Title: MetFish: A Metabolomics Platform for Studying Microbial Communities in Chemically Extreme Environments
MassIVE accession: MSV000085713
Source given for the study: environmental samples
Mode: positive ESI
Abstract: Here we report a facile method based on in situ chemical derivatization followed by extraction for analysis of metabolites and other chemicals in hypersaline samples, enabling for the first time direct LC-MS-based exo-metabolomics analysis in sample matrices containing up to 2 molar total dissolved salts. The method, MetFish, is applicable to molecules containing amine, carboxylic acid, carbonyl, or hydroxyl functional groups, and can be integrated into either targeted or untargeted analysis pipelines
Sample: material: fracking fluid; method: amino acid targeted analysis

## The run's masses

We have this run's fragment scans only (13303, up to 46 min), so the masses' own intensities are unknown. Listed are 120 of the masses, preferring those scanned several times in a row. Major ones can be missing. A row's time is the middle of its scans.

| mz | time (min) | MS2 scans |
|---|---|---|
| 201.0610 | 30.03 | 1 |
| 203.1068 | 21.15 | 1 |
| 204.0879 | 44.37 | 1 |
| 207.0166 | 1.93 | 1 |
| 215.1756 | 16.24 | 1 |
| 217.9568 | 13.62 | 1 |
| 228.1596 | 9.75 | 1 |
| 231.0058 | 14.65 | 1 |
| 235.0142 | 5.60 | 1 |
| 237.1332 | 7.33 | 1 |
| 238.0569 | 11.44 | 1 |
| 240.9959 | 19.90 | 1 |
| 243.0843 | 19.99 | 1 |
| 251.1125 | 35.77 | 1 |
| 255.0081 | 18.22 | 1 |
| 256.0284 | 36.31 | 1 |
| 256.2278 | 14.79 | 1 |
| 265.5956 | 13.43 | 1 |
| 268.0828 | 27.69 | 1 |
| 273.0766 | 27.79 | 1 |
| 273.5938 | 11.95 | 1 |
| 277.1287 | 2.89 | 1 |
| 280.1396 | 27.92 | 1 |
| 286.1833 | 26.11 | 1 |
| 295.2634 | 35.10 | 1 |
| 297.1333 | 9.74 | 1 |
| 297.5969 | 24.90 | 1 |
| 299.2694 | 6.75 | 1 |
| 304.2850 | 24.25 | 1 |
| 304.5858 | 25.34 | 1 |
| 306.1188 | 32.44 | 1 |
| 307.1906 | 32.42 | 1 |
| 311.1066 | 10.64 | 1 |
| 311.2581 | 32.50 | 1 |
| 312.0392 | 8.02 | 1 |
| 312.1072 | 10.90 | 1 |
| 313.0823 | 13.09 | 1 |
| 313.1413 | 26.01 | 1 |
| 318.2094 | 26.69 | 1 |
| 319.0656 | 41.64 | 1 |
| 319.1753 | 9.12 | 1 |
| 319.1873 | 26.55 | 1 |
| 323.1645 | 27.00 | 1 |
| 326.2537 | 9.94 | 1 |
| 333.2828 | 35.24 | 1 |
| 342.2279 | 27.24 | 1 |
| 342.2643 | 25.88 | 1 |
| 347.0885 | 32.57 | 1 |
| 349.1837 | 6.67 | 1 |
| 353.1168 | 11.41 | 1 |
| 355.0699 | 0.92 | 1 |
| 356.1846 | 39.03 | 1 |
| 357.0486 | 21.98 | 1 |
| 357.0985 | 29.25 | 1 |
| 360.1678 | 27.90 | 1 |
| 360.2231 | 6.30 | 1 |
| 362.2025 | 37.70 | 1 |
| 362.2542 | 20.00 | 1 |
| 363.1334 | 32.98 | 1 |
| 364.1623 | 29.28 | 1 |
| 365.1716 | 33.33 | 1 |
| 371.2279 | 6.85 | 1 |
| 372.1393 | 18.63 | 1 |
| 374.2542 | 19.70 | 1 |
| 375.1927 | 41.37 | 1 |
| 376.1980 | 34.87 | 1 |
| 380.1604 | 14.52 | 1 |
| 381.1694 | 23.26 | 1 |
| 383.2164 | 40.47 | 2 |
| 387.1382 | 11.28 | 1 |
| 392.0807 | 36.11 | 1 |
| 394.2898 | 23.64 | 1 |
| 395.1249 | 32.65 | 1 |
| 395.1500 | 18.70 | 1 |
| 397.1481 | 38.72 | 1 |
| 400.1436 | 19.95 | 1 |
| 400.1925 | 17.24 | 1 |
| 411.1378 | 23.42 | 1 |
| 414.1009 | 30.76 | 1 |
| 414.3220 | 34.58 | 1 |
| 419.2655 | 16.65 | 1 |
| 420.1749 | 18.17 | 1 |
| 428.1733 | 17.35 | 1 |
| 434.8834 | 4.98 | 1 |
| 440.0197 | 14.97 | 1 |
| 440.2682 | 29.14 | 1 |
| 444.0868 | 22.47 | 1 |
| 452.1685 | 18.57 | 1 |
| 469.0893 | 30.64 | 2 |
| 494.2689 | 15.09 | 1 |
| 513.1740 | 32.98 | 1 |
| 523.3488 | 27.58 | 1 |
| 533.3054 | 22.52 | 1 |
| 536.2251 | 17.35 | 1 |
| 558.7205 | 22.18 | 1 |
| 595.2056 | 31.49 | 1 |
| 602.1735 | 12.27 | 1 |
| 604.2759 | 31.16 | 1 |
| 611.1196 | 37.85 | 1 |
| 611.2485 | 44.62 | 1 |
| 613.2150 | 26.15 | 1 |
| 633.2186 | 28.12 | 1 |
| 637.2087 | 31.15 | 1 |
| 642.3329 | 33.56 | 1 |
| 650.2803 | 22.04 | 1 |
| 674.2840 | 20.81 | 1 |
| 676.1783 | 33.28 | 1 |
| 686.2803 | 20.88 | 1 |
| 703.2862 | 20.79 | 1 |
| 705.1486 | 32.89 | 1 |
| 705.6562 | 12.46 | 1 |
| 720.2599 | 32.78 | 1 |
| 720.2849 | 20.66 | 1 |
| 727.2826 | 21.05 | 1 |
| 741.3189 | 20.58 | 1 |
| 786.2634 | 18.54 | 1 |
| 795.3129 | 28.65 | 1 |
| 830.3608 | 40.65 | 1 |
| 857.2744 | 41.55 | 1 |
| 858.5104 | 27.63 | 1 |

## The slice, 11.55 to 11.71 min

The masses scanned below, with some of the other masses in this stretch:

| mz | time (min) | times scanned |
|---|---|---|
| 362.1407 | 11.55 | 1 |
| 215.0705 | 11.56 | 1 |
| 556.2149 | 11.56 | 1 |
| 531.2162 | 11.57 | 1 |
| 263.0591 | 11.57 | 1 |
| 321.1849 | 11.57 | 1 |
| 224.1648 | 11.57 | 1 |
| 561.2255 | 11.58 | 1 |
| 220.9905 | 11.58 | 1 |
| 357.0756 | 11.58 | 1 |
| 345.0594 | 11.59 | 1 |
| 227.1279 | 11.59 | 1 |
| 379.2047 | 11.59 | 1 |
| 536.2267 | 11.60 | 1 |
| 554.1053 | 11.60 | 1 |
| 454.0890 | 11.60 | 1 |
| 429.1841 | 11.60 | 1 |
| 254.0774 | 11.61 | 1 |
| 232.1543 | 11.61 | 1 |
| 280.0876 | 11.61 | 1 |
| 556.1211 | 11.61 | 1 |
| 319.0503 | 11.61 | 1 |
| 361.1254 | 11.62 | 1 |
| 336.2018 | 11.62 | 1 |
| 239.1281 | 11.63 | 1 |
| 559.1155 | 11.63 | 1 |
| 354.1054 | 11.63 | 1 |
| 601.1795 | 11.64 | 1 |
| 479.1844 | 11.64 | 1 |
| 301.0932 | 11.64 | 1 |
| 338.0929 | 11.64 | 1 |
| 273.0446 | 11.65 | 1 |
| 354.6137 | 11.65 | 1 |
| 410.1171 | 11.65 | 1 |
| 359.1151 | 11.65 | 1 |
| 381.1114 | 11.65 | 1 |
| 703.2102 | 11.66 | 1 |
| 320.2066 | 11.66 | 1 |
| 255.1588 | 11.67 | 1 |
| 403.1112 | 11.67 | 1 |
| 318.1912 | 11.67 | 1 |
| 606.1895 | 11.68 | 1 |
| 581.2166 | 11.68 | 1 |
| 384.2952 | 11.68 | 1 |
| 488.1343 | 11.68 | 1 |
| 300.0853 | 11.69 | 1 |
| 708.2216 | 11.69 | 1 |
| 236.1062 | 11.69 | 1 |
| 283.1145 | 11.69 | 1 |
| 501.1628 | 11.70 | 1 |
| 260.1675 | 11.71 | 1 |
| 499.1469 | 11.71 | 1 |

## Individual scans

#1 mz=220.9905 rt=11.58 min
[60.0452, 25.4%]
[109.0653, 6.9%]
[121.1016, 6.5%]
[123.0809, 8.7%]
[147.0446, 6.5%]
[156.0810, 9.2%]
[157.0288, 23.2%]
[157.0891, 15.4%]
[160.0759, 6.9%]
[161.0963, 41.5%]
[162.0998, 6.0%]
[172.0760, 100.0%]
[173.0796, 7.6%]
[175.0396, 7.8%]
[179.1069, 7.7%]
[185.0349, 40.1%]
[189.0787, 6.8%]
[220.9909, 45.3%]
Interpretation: No confident match or formula.

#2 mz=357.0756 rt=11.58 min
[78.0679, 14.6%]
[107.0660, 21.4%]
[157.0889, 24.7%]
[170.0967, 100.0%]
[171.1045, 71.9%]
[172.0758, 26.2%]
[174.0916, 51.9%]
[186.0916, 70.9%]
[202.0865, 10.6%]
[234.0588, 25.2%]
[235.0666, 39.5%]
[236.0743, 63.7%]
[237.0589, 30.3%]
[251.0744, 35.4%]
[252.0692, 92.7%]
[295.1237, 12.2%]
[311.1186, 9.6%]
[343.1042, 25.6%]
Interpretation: Formula candidates: C14H17N2O7S+ 0.64. Top candidate: [M+H]+ of C14H16N2O7S. If C14H17N2O7S+: fragments: 252.0692 C12H14NO3S+, 251.0744 C13H15O3S+, 237.0589 C12H13O3S+, 236.0743 C12H14NO2S+, 234.0588 C12H12NO2S+, 202.0865 C12H12NO2+, 186.0916 C12H12NO+, 172.0758 C11H10NO+.

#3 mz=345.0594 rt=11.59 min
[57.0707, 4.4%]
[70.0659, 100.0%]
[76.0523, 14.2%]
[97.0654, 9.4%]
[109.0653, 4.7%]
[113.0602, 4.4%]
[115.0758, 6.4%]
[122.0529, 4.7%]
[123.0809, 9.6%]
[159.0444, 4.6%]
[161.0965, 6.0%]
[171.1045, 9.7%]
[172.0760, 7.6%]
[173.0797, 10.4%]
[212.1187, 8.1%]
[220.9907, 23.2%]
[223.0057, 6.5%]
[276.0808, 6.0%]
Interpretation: Small ions: 123.0809 C8H11O+, 115.0758 C6H11O2+, 97.0654 C6H9O+, 70.0659 C4H8N+. Commonly read as 70.0659 (proline immonium), though other structures fit.

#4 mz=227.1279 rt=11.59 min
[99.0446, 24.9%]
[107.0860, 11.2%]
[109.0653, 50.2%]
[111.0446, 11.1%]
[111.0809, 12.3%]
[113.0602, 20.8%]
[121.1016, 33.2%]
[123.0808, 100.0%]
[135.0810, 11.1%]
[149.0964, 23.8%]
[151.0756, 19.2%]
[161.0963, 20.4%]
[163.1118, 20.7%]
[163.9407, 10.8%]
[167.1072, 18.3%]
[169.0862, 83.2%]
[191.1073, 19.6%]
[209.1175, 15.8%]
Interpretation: C12H19O4+; most likely C12H18O4 as [M+H]+. No structure assigned. (p = 0.83).
Annotated peaks:
- m/z 99.0446 C5H7O2+
- m/z 107.0860 C8H11+
- m/z 109.0653 C7H9O+
- m/z 111.0446 C6H7O2+
- m/z 111.0809 C7H11O+
- m/z 113.0602 C6H9O2+
- m/z 121.1016 C9H13+
- m/z 123.0808 C8H11O+
- m/z 135.0810 C9H11O+ (loss of C3H8O3)
- m/z 149.0964 C10H13O+ (loss of C2H6O3)
- m/z 151.0756 C9H11O2+ (loss of C3H8O2)
- m/z 161.0963 C11H13O+
- m/z 163.1118 C11H15O+ (loss of CH2O2 + H2O)
- m/z 167.1072 C10H15O2+ (loss of C2H4O2)
- m/z 169.0862 C9H13O3+ (loss of C3H6O)
- m/z 191.1073 C12H15O2+ (loss of 2 H2O)
- m/z 209.1175 C12H17O3+ (loss of H2O)

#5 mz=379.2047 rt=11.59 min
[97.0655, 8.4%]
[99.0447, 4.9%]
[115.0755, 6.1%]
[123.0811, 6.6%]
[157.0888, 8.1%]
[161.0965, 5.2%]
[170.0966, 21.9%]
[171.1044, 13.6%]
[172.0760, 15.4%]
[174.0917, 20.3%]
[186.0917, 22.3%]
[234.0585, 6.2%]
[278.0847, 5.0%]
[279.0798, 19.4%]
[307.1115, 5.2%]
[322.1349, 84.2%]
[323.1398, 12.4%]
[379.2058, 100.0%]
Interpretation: Small ions: 123.0811 C8H11O+, 99.0447 C5H7O2+, 97.0655 C6H9O+.

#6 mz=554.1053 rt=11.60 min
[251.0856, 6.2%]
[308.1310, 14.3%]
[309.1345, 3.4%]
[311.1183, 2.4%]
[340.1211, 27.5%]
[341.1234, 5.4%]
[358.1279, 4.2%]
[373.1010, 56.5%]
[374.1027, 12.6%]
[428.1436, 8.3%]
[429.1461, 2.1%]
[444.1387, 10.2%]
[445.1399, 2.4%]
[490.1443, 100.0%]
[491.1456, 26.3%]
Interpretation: No confident match or formula.

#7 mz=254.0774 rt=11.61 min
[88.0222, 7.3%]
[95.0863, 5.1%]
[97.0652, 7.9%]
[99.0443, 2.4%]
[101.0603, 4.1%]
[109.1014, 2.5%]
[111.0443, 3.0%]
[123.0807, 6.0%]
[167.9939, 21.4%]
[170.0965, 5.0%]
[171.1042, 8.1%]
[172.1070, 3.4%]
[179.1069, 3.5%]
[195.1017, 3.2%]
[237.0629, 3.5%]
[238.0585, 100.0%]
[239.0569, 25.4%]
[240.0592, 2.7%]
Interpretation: Small ions: 97.0652 C6H9O+.

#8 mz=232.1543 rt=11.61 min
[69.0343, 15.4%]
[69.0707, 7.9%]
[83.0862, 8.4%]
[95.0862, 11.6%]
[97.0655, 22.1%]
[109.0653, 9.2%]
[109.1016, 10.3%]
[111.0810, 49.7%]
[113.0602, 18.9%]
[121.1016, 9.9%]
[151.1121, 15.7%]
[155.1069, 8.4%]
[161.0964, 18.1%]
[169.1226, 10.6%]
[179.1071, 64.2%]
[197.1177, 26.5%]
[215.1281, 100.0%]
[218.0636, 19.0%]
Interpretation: The ion is C11H22NO4+. (p = 1.00).
Annotated peaks:
- m/z 69.0343 C4H5O+
- m/z 69.0707 C5H9+
- m/z 83.0862 C6H11+
- m/z 95.0862 C7H11+
- m/z 97.0655 C6H9O+
- m/z 109.0653 C7H9O+
- m/z 109.1016 C8H13+
- m/z 111.0810 C7H11O+
- m/z 113.0602 C6H9O2+
- m/z 121.1016 C9H13+
- m/z 151.1121 C10H15O+
- m/z 155.1069 C9H15O2+ (loss of C2H7NO2)
- m/z 161.0964 C11H13O+
- m/z 169.1226 C10H17O2+ (loss of CH5NO2)
- m/z 179.1071 C11H15O2+ (loss of 2 H2O + NH3)
- m/z 197.1177 C11H17O3+ (loss of H2O + NH3)
- m/z 215.1281 C11H19O4+ (loss of NH3)

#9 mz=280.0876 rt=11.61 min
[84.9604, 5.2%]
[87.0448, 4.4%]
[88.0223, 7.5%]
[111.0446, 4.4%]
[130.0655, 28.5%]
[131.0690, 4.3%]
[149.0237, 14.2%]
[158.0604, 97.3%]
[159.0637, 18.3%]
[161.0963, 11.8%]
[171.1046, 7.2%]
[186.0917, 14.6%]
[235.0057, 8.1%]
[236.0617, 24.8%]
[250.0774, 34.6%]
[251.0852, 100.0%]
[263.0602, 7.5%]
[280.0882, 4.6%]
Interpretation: Mass differences fit CH2O to 250.0774.

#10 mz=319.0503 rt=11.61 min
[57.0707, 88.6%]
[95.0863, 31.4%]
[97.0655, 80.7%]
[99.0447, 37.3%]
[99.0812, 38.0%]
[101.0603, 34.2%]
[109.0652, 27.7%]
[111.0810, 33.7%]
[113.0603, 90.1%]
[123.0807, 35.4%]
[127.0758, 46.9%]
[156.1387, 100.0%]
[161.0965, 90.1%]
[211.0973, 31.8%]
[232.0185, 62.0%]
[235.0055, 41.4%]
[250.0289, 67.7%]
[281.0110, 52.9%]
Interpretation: Small ions: 127.0758 C7H11O2+, 113.0603 C6H9O2+, 111.0810 C7H11O+, 109.0652 C7H9O+, 101.0603 C5H9O2+, 99.0812 C6H11O+, 99.0447 C5H7O2+, 97.0655 C6H9O+, 95.0863 C7H11+, 57.0707 C4H9+.

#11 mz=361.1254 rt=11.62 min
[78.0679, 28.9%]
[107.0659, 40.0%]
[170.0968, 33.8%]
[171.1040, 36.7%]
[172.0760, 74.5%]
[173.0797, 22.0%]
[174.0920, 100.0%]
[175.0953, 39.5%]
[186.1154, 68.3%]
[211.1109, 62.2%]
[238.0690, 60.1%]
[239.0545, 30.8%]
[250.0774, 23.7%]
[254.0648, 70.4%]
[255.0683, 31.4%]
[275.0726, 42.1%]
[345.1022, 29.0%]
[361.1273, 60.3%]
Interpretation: Not annotated.

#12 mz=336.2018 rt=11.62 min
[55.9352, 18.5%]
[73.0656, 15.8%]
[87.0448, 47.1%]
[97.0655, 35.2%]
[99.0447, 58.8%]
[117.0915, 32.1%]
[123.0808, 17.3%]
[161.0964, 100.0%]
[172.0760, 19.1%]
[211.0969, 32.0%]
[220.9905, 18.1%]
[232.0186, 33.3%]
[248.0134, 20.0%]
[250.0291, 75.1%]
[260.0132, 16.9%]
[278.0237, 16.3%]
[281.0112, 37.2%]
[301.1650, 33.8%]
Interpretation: Best ion formula, uncertain: C15H30NO7+. (p = 0.57).
Annotated peaks:
- m/z 73.0656 C4H9O+
- m/z 87.0448 C4H7O2+
- m/z 97.0655 C6H9O+
- m/z 99.0447 C5H7O2+
- m/z 117.0915 C6H13O2+
- m/z 123.0808 C8H11O+
- m/z 161.0964 C11H13O+
- m/z 172.0760 C11H10NO+
- m/z 301.1650 C15H25O6+ (loss of H2O + NH3)

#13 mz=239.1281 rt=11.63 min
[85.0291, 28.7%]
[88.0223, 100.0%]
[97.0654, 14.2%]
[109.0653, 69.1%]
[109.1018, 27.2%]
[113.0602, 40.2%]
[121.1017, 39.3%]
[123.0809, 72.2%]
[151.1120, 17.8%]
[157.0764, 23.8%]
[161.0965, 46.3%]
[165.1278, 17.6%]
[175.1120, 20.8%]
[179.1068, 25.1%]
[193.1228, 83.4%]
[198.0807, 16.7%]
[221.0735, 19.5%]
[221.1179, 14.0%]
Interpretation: C13H19O4+; most likely C13H18O4 as [M+H]+. No structure assigned. (p = 0.89).
Annotated peaks:
- m/z 85.0291 C4H5O2+
- m/z 97.0654 C6H9O+
- m/z 109.0653 C7H9O+
- m/z 109.1018 C8H13+
- m/z 113.0602 C6H9O2+
- m/z 121.1017 C9H13+
- m/z 123.0809 C8H11O+
- m/z 151.1120 C10H15O+ (loss of C3H4O3)
- m/z 161.0965 C11H13O+ (loss of C2H6O3)
- m/z 165.1278 C11H17O+ (loss of C2H2O3)
- m/z 175.1120 C12H15O+ (loss of CH2O2 + H2O)
- m/z 179.1068 C11H15O2+ (loss of C2H4O2)
- m/z 193.1228 C12H17O2+ (loss of CH2O2)
- m/z 221.1179 C13H17O3+ (loss of H2O)

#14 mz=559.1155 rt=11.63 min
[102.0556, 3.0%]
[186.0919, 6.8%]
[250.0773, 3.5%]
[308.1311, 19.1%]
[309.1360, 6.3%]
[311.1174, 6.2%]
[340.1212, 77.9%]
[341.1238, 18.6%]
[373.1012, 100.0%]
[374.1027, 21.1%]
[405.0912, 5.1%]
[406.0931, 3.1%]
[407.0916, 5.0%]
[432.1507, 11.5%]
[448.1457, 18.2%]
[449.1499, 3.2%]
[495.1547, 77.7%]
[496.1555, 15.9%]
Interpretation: Best ion formula, uncertain: C27H22F3N2O6S+. (p = 0.57).
Annotated peaks:
- m/z 186.0919 C12H12NO+
- m/z 495.1547 C27H22F3N2O4+ (loss of O2S)

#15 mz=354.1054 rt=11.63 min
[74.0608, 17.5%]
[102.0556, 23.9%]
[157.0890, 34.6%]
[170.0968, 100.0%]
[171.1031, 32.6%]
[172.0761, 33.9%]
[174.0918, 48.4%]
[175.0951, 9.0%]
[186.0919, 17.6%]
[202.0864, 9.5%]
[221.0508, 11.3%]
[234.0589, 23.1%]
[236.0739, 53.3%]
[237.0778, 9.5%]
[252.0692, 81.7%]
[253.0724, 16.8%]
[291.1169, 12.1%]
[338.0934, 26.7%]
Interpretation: Small ions: 102.0556 C4H8NO2+, 74.0608 C3H8NO+.

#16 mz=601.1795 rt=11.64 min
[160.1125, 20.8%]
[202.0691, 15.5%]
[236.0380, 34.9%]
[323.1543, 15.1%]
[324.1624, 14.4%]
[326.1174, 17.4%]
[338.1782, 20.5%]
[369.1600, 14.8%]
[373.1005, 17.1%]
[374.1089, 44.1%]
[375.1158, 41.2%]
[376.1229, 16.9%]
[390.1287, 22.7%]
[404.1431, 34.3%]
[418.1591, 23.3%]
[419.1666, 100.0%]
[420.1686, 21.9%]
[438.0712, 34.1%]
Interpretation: Small ions: 160.1125 C11H14N+.

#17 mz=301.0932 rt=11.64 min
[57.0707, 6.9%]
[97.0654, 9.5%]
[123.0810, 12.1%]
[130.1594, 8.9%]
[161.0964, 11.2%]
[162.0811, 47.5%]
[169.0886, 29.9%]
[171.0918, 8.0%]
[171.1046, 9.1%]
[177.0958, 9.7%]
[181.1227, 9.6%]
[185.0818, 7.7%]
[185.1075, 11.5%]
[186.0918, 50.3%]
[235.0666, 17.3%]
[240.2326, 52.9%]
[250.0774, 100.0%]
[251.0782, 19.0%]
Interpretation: Small ions: 123.0810 C8H11O+, 97.0654 C6H9O+, 57.0707 C4H9+.

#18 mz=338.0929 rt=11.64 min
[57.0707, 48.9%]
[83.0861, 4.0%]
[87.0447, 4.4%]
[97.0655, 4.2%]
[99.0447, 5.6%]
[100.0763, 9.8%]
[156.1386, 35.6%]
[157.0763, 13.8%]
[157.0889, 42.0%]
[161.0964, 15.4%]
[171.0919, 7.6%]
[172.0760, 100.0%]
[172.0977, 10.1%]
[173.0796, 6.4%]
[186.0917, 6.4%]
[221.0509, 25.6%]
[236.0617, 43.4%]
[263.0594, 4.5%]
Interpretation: Small ions: 172.0977 C8H14NO3+, 157.0763 C10H9N2+, 100.0763 C5H10NO+, 99.0447 C5H7O2+, 57.0707 C4H9+.

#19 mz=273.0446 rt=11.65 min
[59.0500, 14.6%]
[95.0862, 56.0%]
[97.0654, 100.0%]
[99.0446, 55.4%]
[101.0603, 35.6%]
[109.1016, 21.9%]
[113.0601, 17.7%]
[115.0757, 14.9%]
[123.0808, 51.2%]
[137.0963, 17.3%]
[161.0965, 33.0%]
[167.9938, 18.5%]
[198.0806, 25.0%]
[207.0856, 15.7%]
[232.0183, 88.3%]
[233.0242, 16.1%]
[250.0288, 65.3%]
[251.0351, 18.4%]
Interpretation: Small ions: 123.0808 C8H11O+, 115.0757 C6H11O2+, 113.0601 C6H9O2+, 101.0603 C5H9O2+, 99.0446 C5H7O2+, 97.0654 C6H9O+, 95.0862 C7H11+, 59.0500 C3H7O+.

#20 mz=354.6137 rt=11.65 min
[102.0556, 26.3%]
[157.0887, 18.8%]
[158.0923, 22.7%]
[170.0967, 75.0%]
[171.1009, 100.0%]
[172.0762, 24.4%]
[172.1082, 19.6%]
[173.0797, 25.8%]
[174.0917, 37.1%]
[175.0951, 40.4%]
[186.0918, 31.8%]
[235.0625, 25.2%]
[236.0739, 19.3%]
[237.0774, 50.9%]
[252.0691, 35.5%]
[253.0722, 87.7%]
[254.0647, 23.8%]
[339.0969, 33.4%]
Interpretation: Small ions: 102.0556 C4H8NO2+.

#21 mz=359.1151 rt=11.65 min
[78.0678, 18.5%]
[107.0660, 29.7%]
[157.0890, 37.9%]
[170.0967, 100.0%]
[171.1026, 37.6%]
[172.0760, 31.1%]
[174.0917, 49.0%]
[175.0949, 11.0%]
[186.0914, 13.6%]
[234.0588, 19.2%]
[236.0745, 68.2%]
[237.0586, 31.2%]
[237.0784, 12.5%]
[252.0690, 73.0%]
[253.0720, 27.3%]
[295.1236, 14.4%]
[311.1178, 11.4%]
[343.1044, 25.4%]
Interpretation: No annotation.

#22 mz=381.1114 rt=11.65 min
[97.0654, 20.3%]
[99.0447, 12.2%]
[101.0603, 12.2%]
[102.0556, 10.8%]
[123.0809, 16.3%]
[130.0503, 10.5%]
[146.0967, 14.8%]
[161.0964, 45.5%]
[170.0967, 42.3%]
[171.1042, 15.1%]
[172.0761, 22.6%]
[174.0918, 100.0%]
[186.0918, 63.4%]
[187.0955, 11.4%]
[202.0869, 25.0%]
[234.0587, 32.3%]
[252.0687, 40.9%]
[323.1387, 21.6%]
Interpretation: [M+H]+ of C17H20N2O6S; best candidate, uncertain: CN(C)c1cccc2c(S(=O)(=O)NC(CCC(=O)O)C(=O)O)cccc12. (p = 0.51).
Annotated peaks:
- m/z 97.0654 C6H9O+
- m/z 99.0447 C5H7O2+
- m/z 101.0603 C5H9O2+
- m/z 102.0556 C4H8NO2+
- m/z 123.0809 C8H11O+
- m/z 130.0503 C5H8NO3+
- m/z 146.0967 C10H12N+
- m/z 161.0964 C11H13O+
- m/z 172.0761 C11H10NO+
- m/z 186.0918 C12H12NO+
- m/z 202.0869 C12H12NO2+
- m/z 234.0587 C12H12NO2S+
- m/z 323.1387 C16H21NO6+•
Structure candidates for C17H20N2O6S [M+H]+, most likely first:
- 0.51 CN(C)c1cccc2c(S(=O)(=O)NC(CCC(=O)O)C(=O)O)cccc12
- 0.49 other

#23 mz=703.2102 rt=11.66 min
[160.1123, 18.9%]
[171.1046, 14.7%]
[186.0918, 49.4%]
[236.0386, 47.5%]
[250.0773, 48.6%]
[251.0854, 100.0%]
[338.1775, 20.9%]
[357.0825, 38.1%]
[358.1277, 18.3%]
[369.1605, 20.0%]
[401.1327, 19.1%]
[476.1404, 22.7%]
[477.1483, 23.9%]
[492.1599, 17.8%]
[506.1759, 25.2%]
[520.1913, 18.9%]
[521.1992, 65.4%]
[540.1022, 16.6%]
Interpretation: Small ions: 160.1123 C11H14N+.

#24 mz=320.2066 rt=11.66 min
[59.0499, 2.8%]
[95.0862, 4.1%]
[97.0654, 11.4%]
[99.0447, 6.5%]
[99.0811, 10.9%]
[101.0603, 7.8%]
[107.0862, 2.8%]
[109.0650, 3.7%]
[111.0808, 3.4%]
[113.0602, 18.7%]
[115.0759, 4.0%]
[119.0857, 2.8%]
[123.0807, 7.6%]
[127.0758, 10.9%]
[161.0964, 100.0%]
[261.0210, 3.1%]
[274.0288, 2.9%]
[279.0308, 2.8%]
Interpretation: C15H30NO6+; most likely C15H26O6 as [M+NH4]+. No structure assigned. This scan alone may not settle the call. (p = 0.81).
Annotated peaks:
- m/z 95.0862 C7H11+
- m/z 97.0654 C6H9O+
- m/z 99.0447 C5H7O2+
- m/z 99.0811 C6H11O+
- m/z 101.0603 C5H9O2+
- m/z 113.0602 C6H9O2+
- m/z 115.0759 C6H11O2+
- m/z 123.0807 C8H11O+
- m/z 127.0758 C7H11O2+
- m/z 161.0964 C11H13O+

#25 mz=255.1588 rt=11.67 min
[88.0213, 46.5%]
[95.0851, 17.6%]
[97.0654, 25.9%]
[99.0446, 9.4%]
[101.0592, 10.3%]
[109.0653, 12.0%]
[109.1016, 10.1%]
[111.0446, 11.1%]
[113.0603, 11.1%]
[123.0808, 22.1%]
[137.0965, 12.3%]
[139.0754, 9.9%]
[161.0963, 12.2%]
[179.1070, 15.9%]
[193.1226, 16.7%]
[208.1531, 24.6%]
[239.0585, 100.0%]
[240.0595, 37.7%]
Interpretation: C14H23O4+; most likely C14H22O4 as [M+H]+. No structure assigned.

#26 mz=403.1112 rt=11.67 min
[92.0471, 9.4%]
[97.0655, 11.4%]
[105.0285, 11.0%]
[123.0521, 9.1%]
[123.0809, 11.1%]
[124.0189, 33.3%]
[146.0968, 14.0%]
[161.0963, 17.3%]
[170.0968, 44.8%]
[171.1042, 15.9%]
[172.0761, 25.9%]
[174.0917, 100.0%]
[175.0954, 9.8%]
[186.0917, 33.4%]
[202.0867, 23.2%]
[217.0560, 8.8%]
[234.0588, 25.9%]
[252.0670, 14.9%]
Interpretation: Formula candidates: C15H23N4O5S2+ 0.10. Small ions: 146.0968 C10H12N+, 123.0809 C8H11O+, 97.0655 C6H9O+.

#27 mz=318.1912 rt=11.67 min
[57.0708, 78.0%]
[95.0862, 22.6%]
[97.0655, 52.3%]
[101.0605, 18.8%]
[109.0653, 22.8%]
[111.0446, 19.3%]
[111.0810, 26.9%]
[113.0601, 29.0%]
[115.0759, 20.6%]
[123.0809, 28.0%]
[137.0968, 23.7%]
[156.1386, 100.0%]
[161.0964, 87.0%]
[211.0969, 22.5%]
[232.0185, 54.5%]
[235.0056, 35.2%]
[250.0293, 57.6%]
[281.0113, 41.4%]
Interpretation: Best ion formula, uncertain: C15H28NO6+. (p = 0.55).
Annotated peaks:
- m/z 57.0708 C4H9+
- m/z 95.0862 C7H11+
- m/z 97.0655 C6H9O+
- m/z 101.0605 C5H9O2+
- m/z 109.0653 C7H9O+
- m/z 111.0446 C6H7O2+
- m/z 111.0810 C7H11O+
- m/z 113.0601 C6H9O2+
- m/z 115.0759 C6H11O2+
- m/z 123.0809 C8H11O+
- m/z 137.0968 C9H13O+
- m/z 156.1386 C9H18NO+
- m/z 161.0964 C11H13O+

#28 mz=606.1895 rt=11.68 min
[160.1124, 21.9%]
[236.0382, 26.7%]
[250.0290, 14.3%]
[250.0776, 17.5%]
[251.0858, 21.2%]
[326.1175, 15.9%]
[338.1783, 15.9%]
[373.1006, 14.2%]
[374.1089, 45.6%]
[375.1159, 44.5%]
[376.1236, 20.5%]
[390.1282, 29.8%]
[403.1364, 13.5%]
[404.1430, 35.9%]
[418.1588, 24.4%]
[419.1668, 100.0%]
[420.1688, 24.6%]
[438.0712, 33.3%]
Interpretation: Small ions: 160.1124 C11H14N+.

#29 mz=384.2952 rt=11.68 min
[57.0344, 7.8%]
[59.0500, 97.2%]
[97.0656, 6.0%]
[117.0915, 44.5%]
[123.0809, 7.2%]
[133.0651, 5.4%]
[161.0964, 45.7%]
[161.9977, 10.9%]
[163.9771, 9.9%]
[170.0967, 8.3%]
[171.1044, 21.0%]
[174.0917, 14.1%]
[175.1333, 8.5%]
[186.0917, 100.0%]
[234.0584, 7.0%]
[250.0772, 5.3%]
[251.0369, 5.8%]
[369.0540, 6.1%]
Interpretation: Small ions: 123.0809 C8H11O+, 117.0915 C6H13O2+, 97.0656 C6H9O+, 59.0500 C3H7O+, 57.0344 C3H5O+.

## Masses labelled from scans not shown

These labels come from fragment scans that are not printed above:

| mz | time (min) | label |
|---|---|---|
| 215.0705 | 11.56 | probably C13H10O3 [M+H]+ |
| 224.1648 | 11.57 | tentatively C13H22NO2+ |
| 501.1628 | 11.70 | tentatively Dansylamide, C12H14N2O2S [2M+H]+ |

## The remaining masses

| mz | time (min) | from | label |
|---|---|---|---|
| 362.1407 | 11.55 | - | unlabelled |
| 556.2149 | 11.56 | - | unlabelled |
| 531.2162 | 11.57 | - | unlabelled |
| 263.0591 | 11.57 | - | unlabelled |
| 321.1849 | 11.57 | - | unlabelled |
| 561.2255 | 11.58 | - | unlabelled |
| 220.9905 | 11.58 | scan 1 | unlabelled |
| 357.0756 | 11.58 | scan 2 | unlabelled |
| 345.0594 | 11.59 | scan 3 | unlabelled |
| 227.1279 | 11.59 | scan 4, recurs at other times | probably C12H18O4 [M+H]+ (perhaps background, or a peak's tail) |
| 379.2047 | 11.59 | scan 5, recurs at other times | unlabelled (perhaps background, or a peak's tail) |
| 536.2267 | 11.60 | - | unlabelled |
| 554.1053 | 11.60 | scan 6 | unlabelled |
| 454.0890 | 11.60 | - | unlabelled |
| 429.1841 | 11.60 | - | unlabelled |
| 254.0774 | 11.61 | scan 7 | unlabelled |
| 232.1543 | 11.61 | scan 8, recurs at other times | C11H22NO4+ (perhaps background, or a peak's tail) |
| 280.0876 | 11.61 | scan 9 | unlabelled |
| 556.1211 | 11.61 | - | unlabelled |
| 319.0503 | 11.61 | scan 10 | unlabelled |
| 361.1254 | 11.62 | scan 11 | unlabelled |
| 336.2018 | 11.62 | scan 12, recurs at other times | tentatively C15H30NO7+ (perhaps background, or a peak's tail) |
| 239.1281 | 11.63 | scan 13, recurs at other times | probably C13H18O4 [M+H]+ (perhaps background, or a peak's tail) |
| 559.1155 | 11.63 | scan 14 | tentatively C27H22F3N2O6S+ |
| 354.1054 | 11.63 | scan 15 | unlabelled |
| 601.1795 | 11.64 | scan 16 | unlabelled |
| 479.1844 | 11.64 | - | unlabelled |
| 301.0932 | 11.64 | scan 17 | unlabelled |
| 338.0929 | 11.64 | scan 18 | unlabelled |
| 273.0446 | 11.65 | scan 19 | unlabelled |
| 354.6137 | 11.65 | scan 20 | unlabelled |
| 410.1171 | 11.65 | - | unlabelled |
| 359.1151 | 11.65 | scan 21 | unlabelled |
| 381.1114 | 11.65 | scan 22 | tentatively CN(C)c1cccc2c(S(=O)(=O)NC(CCC(=O)O)C(=O)O)cccc12, C17H20N2O6S [M+H]+ |
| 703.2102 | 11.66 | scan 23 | unlabelled |
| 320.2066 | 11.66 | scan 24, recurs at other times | probably C15H26O6 [M+NH4]+ (perhaps background, or a peak's tail) |
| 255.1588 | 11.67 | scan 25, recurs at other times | probably C14H22O4 [M+H]+ (perhaps background, or a peak's tail) |
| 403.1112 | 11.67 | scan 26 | unlabelled |
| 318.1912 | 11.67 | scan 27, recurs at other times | tentatively C15H28NO6+ (perhaps background, or a peak's tail) |
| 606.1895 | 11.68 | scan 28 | unlabelled |
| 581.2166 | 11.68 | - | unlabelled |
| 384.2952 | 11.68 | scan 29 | unlabelled |
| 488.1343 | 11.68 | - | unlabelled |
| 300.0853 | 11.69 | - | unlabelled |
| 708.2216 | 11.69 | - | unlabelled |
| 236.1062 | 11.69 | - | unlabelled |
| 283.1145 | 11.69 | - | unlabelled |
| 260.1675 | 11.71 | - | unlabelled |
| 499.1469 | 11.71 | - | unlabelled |